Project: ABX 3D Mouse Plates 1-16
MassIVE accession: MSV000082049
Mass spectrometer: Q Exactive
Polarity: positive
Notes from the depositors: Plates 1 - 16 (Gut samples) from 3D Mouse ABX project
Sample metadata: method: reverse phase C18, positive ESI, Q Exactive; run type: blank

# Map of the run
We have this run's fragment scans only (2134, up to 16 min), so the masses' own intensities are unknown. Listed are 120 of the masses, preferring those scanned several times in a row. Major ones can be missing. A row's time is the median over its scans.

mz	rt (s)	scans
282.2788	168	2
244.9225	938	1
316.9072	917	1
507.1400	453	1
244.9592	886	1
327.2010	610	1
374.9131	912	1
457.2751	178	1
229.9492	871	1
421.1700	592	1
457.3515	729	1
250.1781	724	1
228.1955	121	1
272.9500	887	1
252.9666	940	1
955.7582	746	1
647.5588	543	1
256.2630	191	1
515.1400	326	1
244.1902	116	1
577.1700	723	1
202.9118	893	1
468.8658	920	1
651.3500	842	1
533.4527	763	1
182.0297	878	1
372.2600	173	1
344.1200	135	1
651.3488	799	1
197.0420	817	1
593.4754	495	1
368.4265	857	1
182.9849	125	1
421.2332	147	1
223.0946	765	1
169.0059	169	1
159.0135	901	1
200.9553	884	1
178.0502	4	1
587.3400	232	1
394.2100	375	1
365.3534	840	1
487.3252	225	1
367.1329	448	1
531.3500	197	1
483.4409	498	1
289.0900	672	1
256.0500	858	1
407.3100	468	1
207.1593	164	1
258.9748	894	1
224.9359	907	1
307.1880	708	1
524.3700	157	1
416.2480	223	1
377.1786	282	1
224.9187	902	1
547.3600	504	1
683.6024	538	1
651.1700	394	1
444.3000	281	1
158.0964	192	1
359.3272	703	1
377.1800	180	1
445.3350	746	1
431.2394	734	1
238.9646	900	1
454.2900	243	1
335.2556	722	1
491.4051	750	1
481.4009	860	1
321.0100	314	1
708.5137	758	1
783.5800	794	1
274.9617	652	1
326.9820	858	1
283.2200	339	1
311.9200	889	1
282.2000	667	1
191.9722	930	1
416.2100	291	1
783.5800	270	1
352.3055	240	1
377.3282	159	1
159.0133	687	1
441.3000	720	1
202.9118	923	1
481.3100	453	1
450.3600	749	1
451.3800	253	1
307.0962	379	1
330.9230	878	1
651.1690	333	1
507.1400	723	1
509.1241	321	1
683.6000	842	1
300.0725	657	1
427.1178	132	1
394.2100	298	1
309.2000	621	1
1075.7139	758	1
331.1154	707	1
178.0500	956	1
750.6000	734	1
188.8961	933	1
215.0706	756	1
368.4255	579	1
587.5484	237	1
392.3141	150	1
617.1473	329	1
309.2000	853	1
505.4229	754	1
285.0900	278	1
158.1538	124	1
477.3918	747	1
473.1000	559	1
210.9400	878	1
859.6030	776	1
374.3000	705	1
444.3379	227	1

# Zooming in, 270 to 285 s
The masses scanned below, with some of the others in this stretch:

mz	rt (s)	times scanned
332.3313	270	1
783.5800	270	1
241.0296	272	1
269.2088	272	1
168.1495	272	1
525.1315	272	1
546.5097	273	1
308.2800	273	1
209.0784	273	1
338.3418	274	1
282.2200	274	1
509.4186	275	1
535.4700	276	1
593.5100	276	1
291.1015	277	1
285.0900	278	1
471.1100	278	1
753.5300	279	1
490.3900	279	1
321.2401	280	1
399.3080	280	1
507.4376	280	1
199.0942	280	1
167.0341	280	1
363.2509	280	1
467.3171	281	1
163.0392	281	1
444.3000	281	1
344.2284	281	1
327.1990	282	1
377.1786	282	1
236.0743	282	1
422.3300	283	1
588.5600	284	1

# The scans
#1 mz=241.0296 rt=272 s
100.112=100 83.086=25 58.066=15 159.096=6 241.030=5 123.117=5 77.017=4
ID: Not annotated.

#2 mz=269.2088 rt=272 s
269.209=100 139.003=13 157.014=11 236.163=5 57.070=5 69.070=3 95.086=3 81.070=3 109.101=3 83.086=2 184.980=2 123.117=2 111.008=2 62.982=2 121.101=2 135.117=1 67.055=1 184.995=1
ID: Best ion formula, uncertain: C14H30NaO3+.

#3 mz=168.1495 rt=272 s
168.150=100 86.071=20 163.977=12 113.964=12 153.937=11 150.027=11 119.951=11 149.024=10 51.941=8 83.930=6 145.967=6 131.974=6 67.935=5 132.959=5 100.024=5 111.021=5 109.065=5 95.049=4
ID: Likely formula C9H17N3 ([M+H]+, ion C9H18N3+).

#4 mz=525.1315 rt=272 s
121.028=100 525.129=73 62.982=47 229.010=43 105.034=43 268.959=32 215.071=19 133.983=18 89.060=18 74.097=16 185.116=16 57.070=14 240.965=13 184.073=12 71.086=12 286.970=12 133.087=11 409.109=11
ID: Fragments with one fitting formula: 133.087 C6H13O3+, 89.060 C4H9O2+, 74.097 C4H12N+, 71.086 C5H11+, 57.070 C4H9+.

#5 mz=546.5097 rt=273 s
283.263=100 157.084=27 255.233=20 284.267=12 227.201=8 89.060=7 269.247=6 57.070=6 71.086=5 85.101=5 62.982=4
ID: Ranked ion formulas (unconfirmed): C32H68NO5+ 0.80. The first would be C32H64O5 as [M+NH4]+. Assuming C32H68NO5+: peaks explained: 283.263 C18H35O2+, 269.247 C17H33O2+, 255.233 C16H31O2+, 227.201 C14H27O2+, 85.101 C6H13+, 71.086 C5H11+, 57.070 C4H9+.

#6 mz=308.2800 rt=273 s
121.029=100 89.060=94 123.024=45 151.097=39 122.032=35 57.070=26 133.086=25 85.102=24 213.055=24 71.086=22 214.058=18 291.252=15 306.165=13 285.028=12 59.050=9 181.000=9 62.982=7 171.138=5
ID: The ion is C16H38NO4+.

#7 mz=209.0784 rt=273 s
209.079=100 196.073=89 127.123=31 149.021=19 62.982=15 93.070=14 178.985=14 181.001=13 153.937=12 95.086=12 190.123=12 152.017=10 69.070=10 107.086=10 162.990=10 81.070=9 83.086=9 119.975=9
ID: Likely formula C9H14O4 ([M+Na]+, ion C9H14NaO4+).

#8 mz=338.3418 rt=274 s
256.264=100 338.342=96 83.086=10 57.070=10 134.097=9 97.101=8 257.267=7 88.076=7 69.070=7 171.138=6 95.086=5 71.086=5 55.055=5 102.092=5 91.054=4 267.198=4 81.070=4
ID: Formula C22H43NO ([M+H]+), rings plus double bonds: 2. No structure assigned.
Fragment ions: 338.342 C22H44NO+ precursor | 256.264 C16H34NO+ loss of C6H10 | 102.092 C5H12NO+ | 97.101 C7H13+ | 95.086 C7H11+ | 91.054 C7H7+ | 88.076 C4H10NO+ | 83.086 C6H11+ | 81.070 C6H9+ | 71.086 C5H11+ | 69.070 C5H9+ | 57.070 C4H9+ | 55.055 C4H7+

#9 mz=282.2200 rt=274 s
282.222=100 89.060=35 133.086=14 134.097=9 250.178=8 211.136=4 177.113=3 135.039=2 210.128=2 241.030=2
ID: Fragments with one fitting formula: 134.097 C9H12N+.

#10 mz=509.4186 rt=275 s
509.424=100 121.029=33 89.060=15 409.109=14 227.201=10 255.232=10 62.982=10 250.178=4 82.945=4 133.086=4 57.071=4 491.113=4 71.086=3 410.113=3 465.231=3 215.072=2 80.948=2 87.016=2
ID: Fragments with one fitting formula: 89.060 C4H9O2+, 71.086 C5H11+, 57.071 C4H9+.

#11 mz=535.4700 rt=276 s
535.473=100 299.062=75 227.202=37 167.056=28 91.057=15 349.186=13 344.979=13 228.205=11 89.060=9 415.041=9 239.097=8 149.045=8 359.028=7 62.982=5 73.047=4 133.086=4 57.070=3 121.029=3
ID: Reads as siloxane background ion.

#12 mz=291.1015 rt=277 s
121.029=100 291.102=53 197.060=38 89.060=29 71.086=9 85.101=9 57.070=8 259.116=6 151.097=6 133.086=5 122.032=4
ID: Likely formula C19H14O3 ([M+H]+, ion C19H15O3+). Likely class: Benzene and substituted derivatives.
Fragment ions: 291.102 C19H15O3+ precursor | 197.060 C13H9O2+ loss of C6H6O
Chance of each structure for C19H14O3 [M+H]+: 13% (4-hydroxyphenyl)-(4-phenoxyphenyl)methanone, O=C(c1ccc(O)cc1)c1ccc(Oc2ccccc2)cc1 | 10% (4-hydroxyphenyl)-[4-(4-hydroxyphenyl)phenyl]methanone, O=C(c1ccc(O)cc1)c1ccc(-c2ccc(O)cc2)cc1 | 5% (2-hydroxyphenyl)-(4-phenoxyphenyl)methanone, O=C(c1ccc(Oc2ccccc2)cc1)c1ccccc1O | 3% (4-hydroxyphenyl)-(4-hydroxy-3-phenylphenyl)methanone, O=C(c1ccc(O)cc1)c1ccc(O)c(-c2ccccc2)c1 | 69% none of these

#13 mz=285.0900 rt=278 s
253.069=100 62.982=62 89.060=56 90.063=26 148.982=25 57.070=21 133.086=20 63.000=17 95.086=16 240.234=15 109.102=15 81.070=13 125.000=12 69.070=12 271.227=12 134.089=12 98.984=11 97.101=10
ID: Fragments with one fitting formula: 109.102 C8H13+, 97.101 C7H13+, 95.086 C7H11+, 89.060 C4H9O2+, 81.070 C6H9+, 69.070 C5H9+, 57.070 C4H9+.

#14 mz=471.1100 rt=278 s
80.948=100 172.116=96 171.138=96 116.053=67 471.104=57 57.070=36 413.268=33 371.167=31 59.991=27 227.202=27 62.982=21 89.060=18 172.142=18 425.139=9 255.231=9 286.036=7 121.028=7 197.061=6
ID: Fragments with one fitting formula: 89.060 C4H9O2+, 57.070 C4H9+.

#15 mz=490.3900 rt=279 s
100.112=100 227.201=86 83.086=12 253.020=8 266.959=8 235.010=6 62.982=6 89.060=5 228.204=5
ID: Ranked ion formulas (unconfirmed): C30H52NO4+ 0.53. The first would be C30H51NO4 as [M+H]+. Assuming C30H52NO4+: peaks explained: 227.201 C14H27O2+, 100.112 C6H14N+, 83.086 C6H11+.

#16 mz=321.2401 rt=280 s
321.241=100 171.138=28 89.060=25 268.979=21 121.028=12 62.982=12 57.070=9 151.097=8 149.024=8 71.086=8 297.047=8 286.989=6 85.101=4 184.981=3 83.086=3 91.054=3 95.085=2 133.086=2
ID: Best ion formula, uncertain: C18H34NaO3+. This spectrum alone may not be enough to confirm it.

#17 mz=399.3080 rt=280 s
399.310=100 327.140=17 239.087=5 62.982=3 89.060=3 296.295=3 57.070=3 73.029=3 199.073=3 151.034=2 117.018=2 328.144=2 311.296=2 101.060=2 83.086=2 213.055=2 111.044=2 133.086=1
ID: Fragments with one fitting formula: 89.060 C4H9O2+, 83.086 C6H11+, 73.029 C3H5O2+, 57.070 C4H9+.

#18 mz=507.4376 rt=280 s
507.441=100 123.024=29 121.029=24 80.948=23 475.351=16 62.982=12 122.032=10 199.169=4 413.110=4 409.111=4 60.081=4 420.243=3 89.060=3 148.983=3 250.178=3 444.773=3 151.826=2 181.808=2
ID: Fragments with one fitting formula: 89.060 C4H9O2+, 60.081 C3H10N+.

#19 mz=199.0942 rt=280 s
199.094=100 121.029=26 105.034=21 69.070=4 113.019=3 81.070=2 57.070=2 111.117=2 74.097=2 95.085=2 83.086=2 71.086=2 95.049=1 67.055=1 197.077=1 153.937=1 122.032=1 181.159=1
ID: Fragments with one fitting formula: 83.086 C6H11+, 71.086 C5H11+, 69.070 C5H9+, 57.070 C4H9+.

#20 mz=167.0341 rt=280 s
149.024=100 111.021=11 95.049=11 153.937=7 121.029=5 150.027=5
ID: Likely formula C8H6O4 ([M+H]+, ion C8H7O4+).
Fragment ions: 149.024 C8H5O3+ loss of H2O | 95.049 C6H7O+ loss of C2O3

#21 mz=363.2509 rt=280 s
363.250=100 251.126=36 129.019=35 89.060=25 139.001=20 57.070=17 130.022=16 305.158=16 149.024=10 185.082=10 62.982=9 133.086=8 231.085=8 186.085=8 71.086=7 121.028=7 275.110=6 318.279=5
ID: Best ion formula, uncertain: C22H35O4+.

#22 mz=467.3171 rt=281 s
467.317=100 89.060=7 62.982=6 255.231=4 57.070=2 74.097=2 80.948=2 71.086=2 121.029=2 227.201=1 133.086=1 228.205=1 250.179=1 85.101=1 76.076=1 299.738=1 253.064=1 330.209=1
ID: Fragments with one fitting formula: 89.060 C4H9O2+, 85.101 C6H13+, 76.076 C3H10NO+, 74.097 C4H12N+, 71.086 C5H11+, 57.070 C4H9+.

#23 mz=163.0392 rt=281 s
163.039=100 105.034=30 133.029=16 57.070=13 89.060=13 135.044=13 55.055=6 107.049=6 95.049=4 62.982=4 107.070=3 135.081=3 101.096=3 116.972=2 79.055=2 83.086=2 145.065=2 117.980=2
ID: The ion is C9H7O3+.
Fragment ions: 163.039 C9H7O3+ precursor | 135.044 C8H7O2+ loss of CO | 133.029 C8H5O2+ loss of CH2O | 107.049 C7H7O+ loss of C2O2 | 105.034 C7H5O+ loss of C2H2O2 | 79.055 C6H7+ loss of C3O3

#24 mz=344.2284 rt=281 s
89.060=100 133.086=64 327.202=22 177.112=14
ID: C14H30O8, seen as [M+NH4]+; assigned to heptaethylene glycol, OCCOCCOCCOCCOCCOCCOCCO. Likely class: Organooxygen compounds.
Fragment ions: 327.202 C14H31O8+ loss of NH3 | 177.112 C8H17O4+ | 133.086 C6H13O3+ | 89.060 C4H9O2+
Chance of each structure for C14H30O8 [M+NH4]+: 96% heptaethylene glycol, OCCOCCOCCOCCOCCOCCOCCO | 4% none of these

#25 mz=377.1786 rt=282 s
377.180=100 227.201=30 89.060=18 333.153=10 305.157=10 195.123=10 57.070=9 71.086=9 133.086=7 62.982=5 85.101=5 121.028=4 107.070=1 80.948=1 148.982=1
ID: Ranked ion formulas (unconfirmed): C15H30NaO9+ 0.23. Fragments with one fitting formula: 89.060 C4H9O2+, 85.101 C6H13+, 71.086 C5H11+, 57.070 C4H9+.

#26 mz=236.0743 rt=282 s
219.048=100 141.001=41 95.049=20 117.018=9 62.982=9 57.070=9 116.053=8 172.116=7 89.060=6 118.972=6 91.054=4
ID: [M+NH4]+ of C12H10O2S, probably Diphenylsulfone, O=S(=O)(c1ccccc1)c1ccccc1. Likely class: Benzene and substituted derivatives.
Fragment ions: 219.048 C12H11O2S+ loss of NH3 | 141.001 C6H5O2S+ loss of C6H9N | 95.049 C6H7O+ loss of C6H7NOS | 91.054 C7H7+ loss of C5H7NO2S | 57.070 C4H9+ loss of C8H5NO2S
Chance of each structure for C12H10O2S [M+NH4]+: 89% Diphenylsulfone, O=S(=O)(c1ccccc1)c1ccccc1 | 11% none of these

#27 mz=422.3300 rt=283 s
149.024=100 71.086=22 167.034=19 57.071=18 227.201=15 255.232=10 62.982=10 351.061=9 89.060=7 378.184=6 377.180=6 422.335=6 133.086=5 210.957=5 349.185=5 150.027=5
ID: Likely formula C25H40O4 ([M+NH4]+, ion C25H44NO4+). Likely class: Benzene and substituted derivatives.
Fragment ions: 255.232 C16H31O2+ loss of C9H13NO2 | 227.201 C14H27O2+ loss of C11H17NO2 | 167.034 C8H7O4+ | 149.024 C8H5O3+ | 71.086 C5H11+ | 57.071 C4H9+

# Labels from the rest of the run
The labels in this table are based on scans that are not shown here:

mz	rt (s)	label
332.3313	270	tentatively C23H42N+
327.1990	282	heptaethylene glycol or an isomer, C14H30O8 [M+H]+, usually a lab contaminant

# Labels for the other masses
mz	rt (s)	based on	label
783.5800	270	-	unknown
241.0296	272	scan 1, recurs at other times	unknown (perhaps background, or a peak's tail)
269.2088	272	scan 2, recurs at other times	tentatively C14H30NaO3+ (perhaps background, or a peak's tail)
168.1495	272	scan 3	probably C9H17N3 [M+H]+
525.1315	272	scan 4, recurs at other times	unknown (perhaps background, or a peak's tail)
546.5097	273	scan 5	unknown
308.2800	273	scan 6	probably C16H38NO4+
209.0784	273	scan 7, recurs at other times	probably C9H14O4 [M+Na]+ (perhaps background, or a peak's tail)
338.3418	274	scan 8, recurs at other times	probably C22H43NO [M+H]+ (perhaps background, or a peak's tail)
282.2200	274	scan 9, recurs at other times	unknown (perhaps background, or a peak's tail)
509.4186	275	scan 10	unknown
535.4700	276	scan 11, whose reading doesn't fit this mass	unknown
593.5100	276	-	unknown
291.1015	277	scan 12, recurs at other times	probably C19H14O3 [M+H]+ (perhaps background, or a peak's tail)
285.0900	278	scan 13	unknown
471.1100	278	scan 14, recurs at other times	unknown (perhaps background, or a peak's tail)
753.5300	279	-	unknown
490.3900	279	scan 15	unknown
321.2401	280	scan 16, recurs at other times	tentatively C18H34NaO3+ (perhaps background, or a peak's tail)
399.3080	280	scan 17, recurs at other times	unknown (perhaps background, or a peak's tail)
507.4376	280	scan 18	unknown
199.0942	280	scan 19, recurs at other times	unknown (perhaps background, or a peak's tail)
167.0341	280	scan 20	probably C8H6O4 [M+H]+
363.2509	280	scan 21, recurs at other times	tentatively C22H35O4+ (perhaps background, or a peak's tail)
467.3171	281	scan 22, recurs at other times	unknown (perhaps background, or a peak's tail)
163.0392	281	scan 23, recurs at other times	C9H7O3+ (perhaps background, or a peak's tail)
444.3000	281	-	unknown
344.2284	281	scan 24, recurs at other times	heptaethylene glycol, C14H30O8 [M+NH4]+, usually a lab contaminant (perhaps background, or a peak's tail)
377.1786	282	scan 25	unknown
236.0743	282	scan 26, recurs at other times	likely Diphenylsulfone, C12H10O2S [M+NH4]+, usually a lab contaminant (perhaps background, or a peak's tail)
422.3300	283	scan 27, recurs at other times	probably C25H40O4 [M+NH4]+ (perhaps background, or a peak's tail)
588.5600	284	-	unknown